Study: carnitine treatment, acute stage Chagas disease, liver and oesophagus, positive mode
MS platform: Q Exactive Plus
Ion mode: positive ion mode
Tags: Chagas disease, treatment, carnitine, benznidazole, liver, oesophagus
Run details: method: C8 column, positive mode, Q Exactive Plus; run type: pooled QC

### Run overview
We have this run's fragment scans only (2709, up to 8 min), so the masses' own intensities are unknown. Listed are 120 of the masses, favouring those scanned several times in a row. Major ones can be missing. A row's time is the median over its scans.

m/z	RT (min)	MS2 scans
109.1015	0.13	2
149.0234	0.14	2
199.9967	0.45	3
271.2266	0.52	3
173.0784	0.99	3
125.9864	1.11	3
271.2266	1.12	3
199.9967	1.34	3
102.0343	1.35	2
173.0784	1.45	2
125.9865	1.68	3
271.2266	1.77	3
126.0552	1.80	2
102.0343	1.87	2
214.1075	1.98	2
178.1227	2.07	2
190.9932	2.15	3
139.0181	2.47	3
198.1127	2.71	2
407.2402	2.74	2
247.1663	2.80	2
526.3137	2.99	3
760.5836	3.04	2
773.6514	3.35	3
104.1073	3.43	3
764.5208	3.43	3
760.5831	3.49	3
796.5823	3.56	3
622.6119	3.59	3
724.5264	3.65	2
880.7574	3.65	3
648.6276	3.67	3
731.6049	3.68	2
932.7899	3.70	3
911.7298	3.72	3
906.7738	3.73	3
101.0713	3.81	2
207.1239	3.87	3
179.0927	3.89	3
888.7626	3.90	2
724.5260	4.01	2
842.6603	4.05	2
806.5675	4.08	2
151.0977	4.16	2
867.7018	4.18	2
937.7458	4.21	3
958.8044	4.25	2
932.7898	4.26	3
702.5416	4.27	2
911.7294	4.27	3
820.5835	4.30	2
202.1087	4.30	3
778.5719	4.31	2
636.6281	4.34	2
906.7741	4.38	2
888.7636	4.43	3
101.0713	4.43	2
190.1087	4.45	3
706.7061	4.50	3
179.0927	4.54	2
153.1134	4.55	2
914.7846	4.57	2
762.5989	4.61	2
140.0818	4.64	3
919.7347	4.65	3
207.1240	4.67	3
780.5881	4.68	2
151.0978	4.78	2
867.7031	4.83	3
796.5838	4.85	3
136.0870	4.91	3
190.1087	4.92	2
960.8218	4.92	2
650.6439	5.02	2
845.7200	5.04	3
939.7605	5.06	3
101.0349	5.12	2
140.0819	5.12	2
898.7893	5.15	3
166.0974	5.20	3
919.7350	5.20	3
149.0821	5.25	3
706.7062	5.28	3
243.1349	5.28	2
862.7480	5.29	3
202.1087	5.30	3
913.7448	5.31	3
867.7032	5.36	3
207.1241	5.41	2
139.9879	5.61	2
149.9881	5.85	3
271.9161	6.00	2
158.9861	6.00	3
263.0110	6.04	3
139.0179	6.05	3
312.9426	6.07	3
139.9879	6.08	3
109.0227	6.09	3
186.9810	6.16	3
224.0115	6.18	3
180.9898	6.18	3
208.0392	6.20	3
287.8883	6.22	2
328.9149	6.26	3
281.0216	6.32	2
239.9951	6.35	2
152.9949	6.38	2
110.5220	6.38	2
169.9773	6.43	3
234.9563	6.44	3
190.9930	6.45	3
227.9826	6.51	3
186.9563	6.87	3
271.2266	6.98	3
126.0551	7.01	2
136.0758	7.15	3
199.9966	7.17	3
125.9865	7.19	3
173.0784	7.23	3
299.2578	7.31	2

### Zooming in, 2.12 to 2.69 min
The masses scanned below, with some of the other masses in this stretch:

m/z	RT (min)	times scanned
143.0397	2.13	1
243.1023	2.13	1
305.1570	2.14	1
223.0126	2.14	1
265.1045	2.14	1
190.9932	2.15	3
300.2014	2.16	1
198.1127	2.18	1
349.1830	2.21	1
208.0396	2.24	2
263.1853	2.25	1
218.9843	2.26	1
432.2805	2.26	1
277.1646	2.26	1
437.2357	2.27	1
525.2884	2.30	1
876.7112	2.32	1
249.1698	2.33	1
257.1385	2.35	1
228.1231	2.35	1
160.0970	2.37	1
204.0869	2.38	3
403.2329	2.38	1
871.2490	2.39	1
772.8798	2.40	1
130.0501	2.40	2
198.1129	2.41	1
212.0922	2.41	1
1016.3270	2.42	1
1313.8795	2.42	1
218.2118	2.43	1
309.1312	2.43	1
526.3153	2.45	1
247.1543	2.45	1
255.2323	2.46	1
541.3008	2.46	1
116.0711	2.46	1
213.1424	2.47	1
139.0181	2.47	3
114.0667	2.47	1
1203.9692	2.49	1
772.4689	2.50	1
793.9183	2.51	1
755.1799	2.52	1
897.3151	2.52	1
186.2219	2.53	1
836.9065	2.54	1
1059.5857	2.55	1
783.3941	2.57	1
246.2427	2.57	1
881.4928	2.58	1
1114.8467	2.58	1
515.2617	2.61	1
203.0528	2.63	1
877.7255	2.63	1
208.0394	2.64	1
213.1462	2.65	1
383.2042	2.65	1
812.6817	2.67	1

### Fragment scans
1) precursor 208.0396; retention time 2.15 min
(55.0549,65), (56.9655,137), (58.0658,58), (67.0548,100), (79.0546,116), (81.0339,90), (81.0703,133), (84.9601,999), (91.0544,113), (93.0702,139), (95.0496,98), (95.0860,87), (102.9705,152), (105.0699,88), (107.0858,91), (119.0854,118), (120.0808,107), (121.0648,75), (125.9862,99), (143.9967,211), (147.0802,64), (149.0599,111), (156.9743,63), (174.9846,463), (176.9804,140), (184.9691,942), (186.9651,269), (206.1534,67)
Reads as inorganic or metal-containing ion. This scan alone may not settle the call. Estimated probability 0.78.

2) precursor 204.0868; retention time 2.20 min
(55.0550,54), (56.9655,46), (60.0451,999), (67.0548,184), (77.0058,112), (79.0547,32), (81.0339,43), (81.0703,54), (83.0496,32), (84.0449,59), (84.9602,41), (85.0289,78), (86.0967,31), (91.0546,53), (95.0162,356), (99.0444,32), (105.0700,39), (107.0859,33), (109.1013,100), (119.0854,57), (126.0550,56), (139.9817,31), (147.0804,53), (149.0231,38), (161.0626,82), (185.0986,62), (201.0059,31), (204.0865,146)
Composition C8H14NO5+; not identified further. This scan alone may not settle the call. Estimated probability 0.96.
Assigned peaks:
  55.0550: C4H7+ loss of C4H7NO5
  60.0451: C2H6NO+ loss of C6H8O4
  67.0548: C5H7+ loss of C3H7NO5
  81.0339: C5H5O+ loss of C3H9NO4
  81.0703: C6H9+ loss of C2H5NO5
  84.0449: C4H6NO+ loss of C4H8O4
  85.0289: C4H5O2+ loss of C4H9NO3
  91.0546: C7H7+
  126.0550: C6H8NO2+ loss of C2H6O3
  204.0865: precursor
Structure candidates for C8H15NO6 [M+H-H2O]+, most likely first:
  9% N-Acetyl-glucopyranosylamine, CC(=O)NC1OC(CO)C(O)C(O)C1O
  3% N-acetylglucosamine, CC(=O)NC1C(O)OC(CO)C(O)C1O
  88% none of these

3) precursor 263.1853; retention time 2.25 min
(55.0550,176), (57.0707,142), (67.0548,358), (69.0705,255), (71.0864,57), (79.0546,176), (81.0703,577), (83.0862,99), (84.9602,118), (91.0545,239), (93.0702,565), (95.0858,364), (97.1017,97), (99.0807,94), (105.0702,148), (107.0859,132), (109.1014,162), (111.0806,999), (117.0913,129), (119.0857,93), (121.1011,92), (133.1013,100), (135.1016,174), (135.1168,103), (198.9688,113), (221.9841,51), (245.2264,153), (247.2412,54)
C13H27O5+; most likely C13H26O5 as [M+H]+. No structure assigned. Estimated probability 0.96.
Assigned peaks:
  55.0550: C4H7+
  57.0707: C4H9+
  67.0548: C5H7+
  69.0705: C5H9+ loss of C8H18O5
  71.0864: C5H11+ loss of C8H16O5
  79.0546: C6H7+
  81.0703: C6H9+
  83.0862: C6H11+ loss of C7H16O5
  91.0545: C7H7+
  93.0702: C7H9+
  95.0858: C7H11+
  97.1017: C7H13+ loss of C6H14O5
  99.0807: C6H11O+ loss of C7H16O4
  105.0702: C8H9+
  107.0859: C8H11+
  109.1014: C8H13+
  111.0806: C7H11O+
  117.0913: C6H13O2+ loss of C7H14O3
  119.0857: C9H11+
  121.1011: C9H13+
  133.1013: C10H13+
  135.1016: C6H15O3+ loss of C7H12O2
  135.1168: C10H15+

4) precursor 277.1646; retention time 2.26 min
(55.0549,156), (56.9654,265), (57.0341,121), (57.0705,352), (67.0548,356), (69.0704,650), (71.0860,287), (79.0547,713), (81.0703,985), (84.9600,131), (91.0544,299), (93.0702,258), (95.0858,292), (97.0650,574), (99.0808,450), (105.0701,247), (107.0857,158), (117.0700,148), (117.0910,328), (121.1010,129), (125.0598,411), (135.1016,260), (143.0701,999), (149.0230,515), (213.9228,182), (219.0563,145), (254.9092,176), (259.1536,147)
C13H25O6+; most likely C13H24O6 as [M+H]+. No structure assigned. Estimated probability 0.94.
Assigned peaks:
  55.0549: C4H7+
  57.0341: C3H5O+
  57.0705: C4H9+
  67.0548: C5H7+
  69.0704: C5H9+
  71.0860: C5H11+
  79.0547: C6H7+
  81.0703: C6H9+ loss of C7H16O6
  91.0544: C7H7+
  93.0702: C7H9+
  95.0858: C7H11+ loss of C6H14O6
  97.0650: C6H9O+ loss of C7H16O5
  99.0808: C6H11O+ loss of C7H14O5
  105.0701: C8H9+
  107.0857: C8H11+
  117.0700: C9H9+
  117.0910: C6H13O2+ loss of C7H12O4
  121.1010: C9H13+
  125.0598: C7H9O2+
  135.1016: C6H15O3+ loss of C7H10O3
  143.0701: C7H11O3+ loss of C6H14O3
  259.1536: C13H23O5+ loss of H2O

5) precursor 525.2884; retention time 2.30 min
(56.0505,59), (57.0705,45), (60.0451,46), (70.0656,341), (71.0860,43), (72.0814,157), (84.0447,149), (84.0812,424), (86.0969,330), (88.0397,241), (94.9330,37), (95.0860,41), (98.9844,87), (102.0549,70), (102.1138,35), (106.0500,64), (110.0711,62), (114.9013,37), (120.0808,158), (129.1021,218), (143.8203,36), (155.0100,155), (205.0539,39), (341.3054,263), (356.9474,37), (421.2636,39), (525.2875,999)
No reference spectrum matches. No formula scored well. Low-mass fragments fit 129.1021 C6H13N2O+, 120.0808 C8H10N+, 110.0711 C5H8N3+, 106.0500 C3H8NO3+, 102.0549 C4H8NO2+, 95.0860 C7H11+, 88.0397 C3H6NO2+, 86.0969 C5H12N+, 84.0812 C5H10N+, 84.0447 C4H6NO+, 72.0814 C4H10N+, 71.0860 C5H11+, 70.0656 C4H8N+, 57.0705 C4H9+. Commonly read as 120.0808 (phenylalanine immonium), 86.0969 (leucine or isoleucine immonium), 84.0812 (lysine or pipecolate immonium), though other structures fit.

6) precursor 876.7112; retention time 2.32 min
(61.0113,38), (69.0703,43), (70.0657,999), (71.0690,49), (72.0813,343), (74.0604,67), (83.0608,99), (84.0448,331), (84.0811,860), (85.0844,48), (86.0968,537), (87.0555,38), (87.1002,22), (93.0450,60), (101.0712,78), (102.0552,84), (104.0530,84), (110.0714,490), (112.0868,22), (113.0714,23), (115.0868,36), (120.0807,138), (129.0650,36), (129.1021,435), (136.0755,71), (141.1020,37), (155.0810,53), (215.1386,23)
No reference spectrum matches. No formula scored well. Low-mass fragments fit 129.1021 C6H13N2O+, 120.0807 C8H10N+, 110.0714 C5H8N3+, 102.0552 C4H8NO2+, 101.0712 C4H9N2O+, 93.0450 C5H5N2+, 86.0968 C5H12N+, 84.0811 C5H10N+, 84.0448 C4H6NO+, 83.0608 C4H7N2+, 74.0604 C3H8NO+, 72.0813 C4H10N+, 70.0657 C4H8N+. Commonly read as 110.0714 (histidine immonium), 86.0968 (leucine or isoleucine immonium), 84.0811 (lysine or pipecolate immonium), though other structures fit.

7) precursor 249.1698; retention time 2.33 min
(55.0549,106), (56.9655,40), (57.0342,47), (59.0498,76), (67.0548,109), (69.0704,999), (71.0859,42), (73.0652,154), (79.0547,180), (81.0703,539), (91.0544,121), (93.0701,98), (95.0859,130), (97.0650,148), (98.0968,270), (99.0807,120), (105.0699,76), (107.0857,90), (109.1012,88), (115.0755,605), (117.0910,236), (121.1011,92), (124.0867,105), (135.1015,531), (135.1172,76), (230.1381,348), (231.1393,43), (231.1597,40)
Tentative composition C12H25O5+. Estimated probability 0.63.
Assigned peaks:
  55.0549: C4H7+ loss of C8H18O5
  57.0342: C3H5O+ loss of C9H20O4
  59.0498: C3H7O+ loss of C9H18O4
  67.0548: C5H7+
  69.0704: C5H9+ loss of C7H16O5
  71.0859: C5H11+ loss of C7H14O5
  73.0652: C4H9O+ loss of C8H16O4
  79.0547: C6H7+
  81.0703: C6H9+
  91.0544: C7H7+
  93.0701: C7H9+
  95.0859: C7H11+
  97.0650: C6H9O+
  99.0807: C6H11O+ loss of C6H14O4
  105.0699: C8H9+
  107.0857: C8H11+
  109.1012: C8H13+
  115.0755: C6H11O2+ loss of C6H14O3
  117.0910: C6H13O2+ loss of C6H12O3
  121.1011: C9H13+
  135.1015: C6H15O3+ loss of C6H10O2
  135.1172: C10H15+
  231.1597: C12H23O4+ loss of H2O

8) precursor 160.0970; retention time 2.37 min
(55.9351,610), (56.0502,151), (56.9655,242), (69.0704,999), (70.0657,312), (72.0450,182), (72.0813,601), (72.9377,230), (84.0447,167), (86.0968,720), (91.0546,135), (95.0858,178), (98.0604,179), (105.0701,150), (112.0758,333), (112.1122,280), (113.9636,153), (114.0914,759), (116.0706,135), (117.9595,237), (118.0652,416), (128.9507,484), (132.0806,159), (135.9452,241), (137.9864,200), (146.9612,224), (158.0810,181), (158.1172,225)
Composition C7H14NO3+; not identified further. Estimated probability 0.92.
Assigned peaks:
  56.0502: C3H6N+ loss of C4H8O3
  69.0704: C5H9+ loss of C2H5NO3
  70.0657: C4H8N+ loss of C3H6O3
  72.0450: C3H6NO+ loss of C4H8O2
  72.0813: C4H10N+ loss of C3H4O3
  84.0447: C4H6NO+ loss of C3H8O2
  86.0968: C5H12N+ loss of C2H2O3
  98.0604: C5H8NO+ loss of C2H6O2
  112.0758: C6H10NO+ loss of CH4O2
  114.0914: C6H12NO+ loss of CH2O2
  116.0706: C5H10NO2+ loss of C2H4O

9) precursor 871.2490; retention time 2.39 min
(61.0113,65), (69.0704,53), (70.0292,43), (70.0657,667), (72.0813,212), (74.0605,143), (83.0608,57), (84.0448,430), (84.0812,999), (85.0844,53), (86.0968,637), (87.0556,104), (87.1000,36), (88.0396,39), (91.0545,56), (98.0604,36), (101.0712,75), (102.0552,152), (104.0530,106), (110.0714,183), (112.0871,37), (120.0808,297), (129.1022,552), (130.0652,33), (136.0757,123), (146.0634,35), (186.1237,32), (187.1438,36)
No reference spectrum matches. No formula scored well. Low-mass fragments fit 136.0757 C8H10NO+, 129.1022 C6H13N2O+, 120.0808 C8H10N+, 110.0714 C5H8N3+, 102.0552 C4H8NO2+, 101.0712 C4H9N2O+, 91.0545 C7H7+, 87.0556 C3H7N2O+, 86.0968 C5H12N+, 84.0812 C5H10N+, 84.0448 C4H6NO+, 83.0608 C4H7N2+, 74.0605 C3H8NO+, 72.0813 C4H10N+, 70.0657 C4H8N+, 69.0704 C5H9+. Commonly read as 120.0808 (phenylalanine immonium), 110.0714 (histidine immonium), 86.0968 (leucine or isoleucine immonium), though other structures fit.

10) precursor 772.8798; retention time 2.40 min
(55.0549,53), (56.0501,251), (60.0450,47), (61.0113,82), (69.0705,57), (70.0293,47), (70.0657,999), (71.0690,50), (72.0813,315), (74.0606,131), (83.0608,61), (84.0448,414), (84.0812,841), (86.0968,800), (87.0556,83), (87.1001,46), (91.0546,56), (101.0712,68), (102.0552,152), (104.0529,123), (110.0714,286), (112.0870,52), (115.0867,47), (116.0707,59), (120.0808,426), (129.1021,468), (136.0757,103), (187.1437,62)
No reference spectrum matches. No formula scored well. Low-mass fragments fit 136.0757 C8H10NO+, 129.1021 C6H13N2O+, 120.0808 C8H10N+, 116.0707 C5H10NO2+, 112.0870 C5H10N3+, 110.0714 C5H8N3+, 102.0552 C4H8NO2+, 101.0712 C4H9N2O+, 91.0546 C7H7+, 87.0556 C3H7N2O+, 86.0968 C5H12N+, 84.0812 C5H10N+, 84.0448 C4H6NO+, 83.0608 C4H7N2+, 74.0606 C3H8NO+, 72.0813 C4H10N+, 70.0657 C4H8N+, 69.0705 C5H9+, 56.0501 C3H6N+, 55.0549 C4H7+. Commonly read as 120.0808 (phenylalanine immonium), 110.0714 (histidine immonium), 86.0968 (leucine or isoleucine immonium), though other structures fit.

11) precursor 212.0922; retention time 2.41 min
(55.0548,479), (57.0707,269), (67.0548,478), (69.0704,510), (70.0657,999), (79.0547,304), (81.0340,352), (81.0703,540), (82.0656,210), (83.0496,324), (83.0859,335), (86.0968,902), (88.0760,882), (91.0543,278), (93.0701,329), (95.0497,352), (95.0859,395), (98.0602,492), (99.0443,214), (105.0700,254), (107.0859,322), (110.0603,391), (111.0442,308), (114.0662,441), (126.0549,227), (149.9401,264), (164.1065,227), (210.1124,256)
Tentative composition C10H14NO4+. Estimated probability 0.80.
Assigned peaks:
  55.0548: C4H7+ loss of C6H7NO4
  57.0707: C4H9+ loss of C6H5NO4
  67.0548: C5H7+ loss of C5H7NO4
  69.0704: C5H9+ loss of C5H5NO4
  70.0657: C4H8N+ loss of C6H6O4
  79.0547: C6H7+ loss of C4H7NO4
  81.0340: C5H5O+ loss of C5H9NO3
  81.0703: C6H9+ loss of C4H5NO4
  82.0656: C5H8N+ loss of C5H6O4
  83.0496: C5H7O+ loss of C5H7NO3
  83.0859: C6H11+ loss of C4H3NO4
  88.0760: C4H10NO+ loss of C6H4O3
  91.0543: C7H7+ loss of C3H7NO4
  93.0701: C7H9+ loss of C3H5NO4
  95.0497: C6H7O+ loss of C4H7NO3
  95.0859: C7H11+ loss of C3H3NO4
  98.0602: C5H8NO+ loss of C5H6O3
  99.0443: C5H7O2+ loss of C5H7NO2
  105.0700: C8H9+ loss of C2H5NO4
  107.0859: C8H11+ loss of C2H3NO4
  110.0603: C6H8NO+ loss of C4H6O3
  111.0442: C6H7O2+ loss of C4H7NO2
  126.0549: C6H8NO2+ loss of C4H6O2

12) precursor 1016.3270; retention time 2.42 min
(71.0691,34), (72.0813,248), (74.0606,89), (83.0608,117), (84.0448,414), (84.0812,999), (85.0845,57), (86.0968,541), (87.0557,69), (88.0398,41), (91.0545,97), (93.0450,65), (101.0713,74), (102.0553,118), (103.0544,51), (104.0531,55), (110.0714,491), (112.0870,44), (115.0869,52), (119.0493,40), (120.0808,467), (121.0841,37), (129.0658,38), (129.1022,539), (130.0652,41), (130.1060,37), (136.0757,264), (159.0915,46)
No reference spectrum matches. No formula scored well. Low-mass fragments fit 136.0757 C8H10NO+, 129.1022 C6H13N2O+, 120.0808 C8H10N+, 115.0869 C5H11N2O+, 110.0714 C5H8N3+, 103.0544 C8H7+, 102.0553 C4H8NO2+, 101.0713 C4H9N2O+, 93.0450 C5H5N2+, 91.0545 C7H7+, 87.0557 C3H7N2O+, 86.0968 C5H12N+, 84.0812 C5H10N+, 84.0448 C4H6NO+, 83.0608 C4H7N2+, 74.0606 C3H8NO+, 72.0813 C4H10N+. Commonly read as 136.0757 (tyrosine immonium), 120.0808 (phenylalanine immonium), 110.0714 (histidine immonium), though other structures fit.

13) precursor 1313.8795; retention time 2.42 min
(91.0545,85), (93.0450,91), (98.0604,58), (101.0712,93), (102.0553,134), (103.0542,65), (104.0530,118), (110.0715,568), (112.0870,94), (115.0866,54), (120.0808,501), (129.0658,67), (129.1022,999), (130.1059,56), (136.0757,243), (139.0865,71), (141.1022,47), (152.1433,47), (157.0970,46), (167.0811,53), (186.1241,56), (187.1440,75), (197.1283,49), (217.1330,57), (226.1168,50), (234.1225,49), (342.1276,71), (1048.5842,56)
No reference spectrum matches. No formula scored well. Low-mass fragments fit 139.0865 C7H11N2O+, 136.0757 C8H10NO+, 129.1022 C6H13N2O+, 129.0658 C5H9N2O2+, 120.0808 C8H10N+, 115.0866 C5H11N2O+, 112.0870 C5H10N3+, 110.0715 C5H8N3+, 103.0542 C8H7+, 102.0553 C4H8NO2+, 101.0712 C4H9N2O+, 98.0604 C5H8NO+, 93.0450 C5H5N2+, 91.0545 C7H7+. Commonly read as 136.0757 (tyrosine immonium), 120.0808 (phenylalanine immonium), 110.0715 (histidine immonium), though other structures fit.

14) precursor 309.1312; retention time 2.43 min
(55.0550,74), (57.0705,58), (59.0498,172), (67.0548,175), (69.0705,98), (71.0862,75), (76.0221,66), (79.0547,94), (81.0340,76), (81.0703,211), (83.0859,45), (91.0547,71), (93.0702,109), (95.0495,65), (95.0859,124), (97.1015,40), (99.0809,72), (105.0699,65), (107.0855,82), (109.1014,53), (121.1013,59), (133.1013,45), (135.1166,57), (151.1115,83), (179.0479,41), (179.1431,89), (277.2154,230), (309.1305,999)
Tentative composition C14H22NaO6+. This scan alone may not settle the call. Estimated probability 0.81.
Assigned peaks:
  55.0550: C4H7+
  57.0705: C4H9+
  59.0498: C3H7O+
  67.0548: C5H7+
  69.0705: C5H9+
  71.0862: C5H11+
  79.0547: C6H7+
  81.0340: C5H5O+
  81.0703: C6H9+
  83.0859: C6H11+
  91.0547: C7H7+
  93.0702: C7H9+
  95.0495: C6H7O+
  95.0859: C7H11+
  97.1015: C7H13+
  99.0809: C6H11O+
  105.0699: C8H9+
  107.0855: C8H11+
  109.1014: C8H13+
  121.1013: C9H13+ loss of C5H9NaO6
  133.1013: C10H13+ loss of C4H9NaO6
  135.1166: C10H15+ loss of C4H7NaO6
  151.1115: C10H15O+ loss of C4H7NaO5
  179.1431: C12H19O+ loss of C2H3NaO5
  309.1305: precursor

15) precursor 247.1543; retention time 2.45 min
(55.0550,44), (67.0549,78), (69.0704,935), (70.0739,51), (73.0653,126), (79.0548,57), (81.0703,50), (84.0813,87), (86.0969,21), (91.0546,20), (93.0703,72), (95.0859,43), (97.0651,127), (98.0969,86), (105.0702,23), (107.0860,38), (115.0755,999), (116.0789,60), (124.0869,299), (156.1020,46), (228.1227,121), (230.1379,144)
Tentative composition C12H23O5+. Another ion of the same compound would help confirm this. Estimated probability 0.77.
Assigned peaks:
  55.0550: C4H7+ loss of C8H16O5
  67.0549: C5H7+ loss of C7H16O5
  69.0704: C5H9+ loss of C7H14O5
  73.0653: C4H9O+ loss of C8H14O4
  79.0548: C6H7+
  81.0703: C6H9+ loss of C6H14O5
  93.0703: C7H9+
  95.0859: C7H11+ loss of C5H12O5
  97.0651: C6H9O+ loss of C6H14O4
  115.0755: C6H11O2+ loss of C6H12O3

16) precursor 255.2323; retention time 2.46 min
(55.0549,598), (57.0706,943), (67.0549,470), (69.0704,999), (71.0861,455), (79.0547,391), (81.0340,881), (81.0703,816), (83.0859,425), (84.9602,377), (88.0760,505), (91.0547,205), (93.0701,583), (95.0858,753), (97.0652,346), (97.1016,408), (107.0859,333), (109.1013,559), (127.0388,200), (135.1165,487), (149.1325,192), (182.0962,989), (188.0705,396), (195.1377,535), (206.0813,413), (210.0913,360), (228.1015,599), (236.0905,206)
C16H31O2+; most likely C16H30O2 as [M+H]+. No structure assigned. Estimated probability 0.83.
Assigned peaks:
  55.0549: C4H7+
  57.0706: C4H9+ loss of C12H22O2
  67.0549: C5H7+ loss of C11H24O2
  69.0704: C5H9+ loss of C11H22O2
  71.0861: C5H11+ loss of C11H20O2
  79.0547: C6H7+
  81.0340: C5H5O+
  81.0703: C6H9+ loss of C10H22O2
  83.0859: C6H11+ loss of C10H20O2
  91.0547: C7H7+
  93.0701: C7H9+
  95.0858: C7H11+ loss of C9H20O2
  97.0652: C6H9O+ loss of C10H22O
  97.1016: C7H13+ loss of C9H18O2
  107.0859: C8H11+
  109.1013: C8H13+ loss of C8H18O2
  135.1165: C10H15+

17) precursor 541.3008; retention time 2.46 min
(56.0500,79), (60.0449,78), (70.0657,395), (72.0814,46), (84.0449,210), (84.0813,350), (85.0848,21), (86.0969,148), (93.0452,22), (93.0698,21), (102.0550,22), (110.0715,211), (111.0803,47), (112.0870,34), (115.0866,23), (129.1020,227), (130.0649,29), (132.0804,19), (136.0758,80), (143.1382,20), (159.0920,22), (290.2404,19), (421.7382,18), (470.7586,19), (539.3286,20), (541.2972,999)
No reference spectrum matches. No formula scored well. Low-mass fragments fit 159.0920 C10H11N2+, 136.0758 C8H10NO+, 130.0649 C9H8N+, 115.0866 C5H11N2O+, 112.0870 C5H10N3+, 111.0803 C7H11O+, 110.0715 C5H8N3+, 102.0550 C4H8NO2+, 93.0698 C7H9+, 93.0452 C5H5N2+, 86.0969 C5H12N+, 84.0813 C5H10N+, 84.0449 C4H6NO+, 72.0814 C4H10N+, 70.0657 C4H8N+, 60.0449 C2H6NO+, 56.0500 C3H6N+. Commonly read as 136.0758 (tyrosine immonium), 110.0715 (histidine immonium), 86.0969 (leucine or isoleucine immonium), though other structures fit.

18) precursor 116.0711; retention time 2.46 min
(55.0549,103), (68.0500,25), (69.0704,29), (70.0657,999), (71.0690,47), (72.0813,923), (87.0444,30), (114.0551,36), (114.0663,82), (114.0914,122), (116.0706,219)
Tentatively Proline, O=C(O)C1CCCN1 (C5H9NO2, [M+H]+). Estimated probability 0.68. Class: Carboxylic acids and derivatives.
Assigned peaks:
  55.0549: C4H7+ loss of CH3NO2
  70.0657: C4H8N+ loss of CH2O2
  72.0813: C4H10N+ loss of CO2
  116.0706: precursor
Structure candidates for C5H9NO2 [M+H]+, most likely first:
  68% Proline, O=C(O)C1CCCN1
  4% 2-imino-3-methylbutanoic acid, CC(C)C(=N)C(=O)O
  3% 2-(prop-1-enylamino)acetic acid, CC=CNCC(=O)O
  25% none of these

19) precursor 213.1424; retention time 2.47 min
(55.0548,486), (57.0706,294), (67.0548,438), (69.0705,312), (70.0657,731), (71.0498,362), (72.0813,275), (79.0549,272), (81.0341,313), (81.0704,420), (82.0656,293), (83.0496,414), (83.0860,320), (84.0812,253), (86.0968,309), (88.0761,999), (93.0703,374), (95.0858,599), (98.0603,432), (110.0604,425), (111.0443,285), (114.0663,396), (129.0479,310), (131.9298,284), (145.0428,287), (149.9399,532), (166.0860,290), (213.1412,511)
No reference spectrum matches. No formula scored well. Low-mass fragments fit 95.0858 C7H11+, 93.0703 C7H9+, 86.0968 C5H12N+, 84.0812 C5H10N+, 83.0860 C6H11+, 82.0656 C5H8N+, 81.0704 C6H9+, 79.0549 C6H7+, 72.0813 C4H10N+, 70.0657 C4H8N+, 69.0705 C5H9+, 67.0548 C5H7+, 55.0548 C4H7+. Commonly read as 86.0968 (leucine or isoleucine immonium), 84.0812 (lysine or pipecolate immonium), 70.0657 (proline immonium), though other structures fit.

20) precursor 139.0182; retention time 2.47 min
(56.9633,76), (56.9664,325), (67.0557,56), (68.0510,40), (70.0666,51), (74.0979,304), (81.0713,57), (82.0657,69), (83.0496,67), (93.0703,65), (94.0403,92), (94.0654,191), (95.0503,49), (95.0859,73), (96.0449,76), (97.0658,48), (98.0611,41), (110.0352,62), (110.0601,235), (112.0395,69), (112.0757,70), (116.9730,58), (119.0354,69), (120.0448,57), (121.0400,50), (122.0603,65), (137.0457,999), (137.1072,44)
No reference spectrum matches. No formula scored well.

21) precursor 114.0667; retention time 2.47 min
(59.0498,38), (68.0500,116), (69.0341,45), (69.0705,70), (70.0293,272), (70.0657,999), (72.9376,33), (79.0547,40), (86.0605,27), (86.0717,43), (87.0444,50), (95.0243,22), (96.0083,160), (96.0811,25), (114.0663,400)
C4H8N3O+; most likely C4H7N3O as [M+H]+. No structure assigned.

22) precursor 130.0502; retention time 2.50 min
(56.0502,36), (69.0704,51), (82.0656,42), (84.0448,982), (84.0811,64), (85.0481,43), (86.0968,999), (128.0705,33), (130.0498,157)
Composition C5H8NO3+; not identified further.

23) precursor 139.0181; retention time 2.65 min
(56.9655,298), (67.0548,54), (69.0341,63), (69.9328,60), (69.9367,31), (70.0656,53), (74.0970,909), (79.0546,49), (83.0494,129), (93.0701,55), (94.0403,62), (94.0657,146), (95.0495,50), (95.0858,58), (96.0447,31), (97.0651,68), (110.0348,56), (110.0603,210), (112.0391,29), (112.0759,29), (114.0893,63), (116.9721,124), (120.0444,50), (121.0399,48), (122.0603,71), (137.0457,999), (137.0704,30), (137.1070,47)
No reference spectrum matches. No formula scored well.

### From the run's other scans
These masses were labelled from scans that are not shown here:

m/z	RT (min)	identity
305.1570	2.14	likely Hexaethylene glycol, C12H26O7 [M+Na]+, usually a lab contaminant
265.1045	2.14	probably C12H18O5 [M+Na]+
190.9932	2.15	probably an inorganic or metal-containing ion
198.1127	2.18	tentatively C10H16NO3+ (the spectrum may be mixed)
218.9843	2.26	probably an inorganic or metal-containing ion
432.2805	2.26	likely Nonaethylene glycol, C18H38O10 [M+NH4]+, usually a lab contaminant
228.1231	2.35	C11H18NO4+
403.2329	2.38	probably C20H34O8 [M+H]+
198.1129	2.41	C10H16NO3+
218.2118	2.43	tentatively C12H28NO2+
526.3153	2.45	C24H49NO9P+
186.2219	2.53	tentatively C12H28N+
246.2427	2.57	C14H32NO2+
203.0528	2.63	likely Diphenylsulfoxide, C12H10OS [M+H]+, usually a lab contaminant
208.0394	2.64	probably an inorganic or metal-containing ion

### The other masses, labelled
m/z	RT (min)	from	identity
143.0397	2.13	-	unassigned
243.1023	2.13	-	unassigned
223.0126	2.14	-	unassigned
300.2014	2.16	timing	probably [M+NH4]+ of the molecule that gives 305.1570 (likely Hexaethylene glycol), usually a lab contaminant
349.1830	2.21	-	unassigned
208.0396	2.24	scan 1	probably an inorganic or metal-containing ion
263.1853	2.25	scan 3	probably C13H26O5 [M+H]+
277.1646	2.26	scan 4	probably C13H24O6 [M+H]+
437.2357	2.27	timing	probably [M+Na]+ of the molecule that gives 432.2805 (likely Nonaethylene glycol), usually a lab contaminant
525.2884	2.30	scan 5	unassigned
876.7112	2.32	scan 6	unassigned
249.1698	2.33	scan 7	tentatively C12H25O5+
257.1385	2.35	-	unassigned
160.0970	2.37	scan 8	C7H14NO3+
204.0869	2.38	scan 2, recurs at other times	probably C8H14NO5+ (perhaps background, or a peak's tail)
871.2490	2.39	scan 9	unassigned
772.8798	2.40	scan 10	unassigned
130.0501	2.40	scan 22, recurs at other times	probably C5H8NO3+ (perhaps background, or a peak's tail)
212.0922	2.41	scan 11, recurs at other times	tentatively C10H14NO4+ (perhaps background, or a peak's tail)
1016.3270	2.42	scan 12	unassigned
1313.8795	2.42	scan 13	unassigned
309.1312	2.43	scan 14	tentatively C14H22NaO6+
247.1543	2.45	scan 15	tentatively C12H23O5+
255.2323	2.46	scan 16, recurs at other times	probably C16H30O2 [M+H]+ (perhaps background, or a peak's tail)
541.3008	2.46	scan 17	unassigned
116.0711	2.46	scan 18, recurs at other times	tentatively Proline, C5H9NO2 [M+H]+ (perhaps background, or a peak's tail)
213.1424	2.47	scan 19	unassigned
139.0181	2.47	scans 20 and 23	unassigned
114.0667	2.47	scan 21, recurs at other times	probably C4H7N3O [M+H]+ (perhaps background, or a peak's tail)
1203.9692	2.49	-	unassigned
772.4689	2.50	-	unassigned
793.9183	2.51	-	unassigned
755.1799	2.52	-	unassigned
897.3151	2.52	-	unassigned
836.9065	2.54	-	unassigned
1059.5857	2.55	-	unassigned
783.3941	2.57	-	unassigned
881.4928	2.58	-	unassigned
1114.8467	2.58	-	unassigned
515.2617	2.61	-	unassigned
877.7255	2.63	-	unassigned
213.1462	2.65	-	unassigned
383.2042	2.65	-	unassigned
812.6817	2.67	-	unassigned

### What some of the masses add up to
- At 2.14 min, 2 masses probably come from one molecule, likely Hexaethylene glycol (C12H26O7), usually a lab contaminant: 305.1570 [M+Na]+ and 300.2014 [M+NH4]+.
- At 2.26 min, 2 masses probably come from one molecule, likely Nonaethylene glycol (C18H38O10), usually a lab contaminant: 432.2805 [M+NH4]+ and 437.2357 [M+Na]+.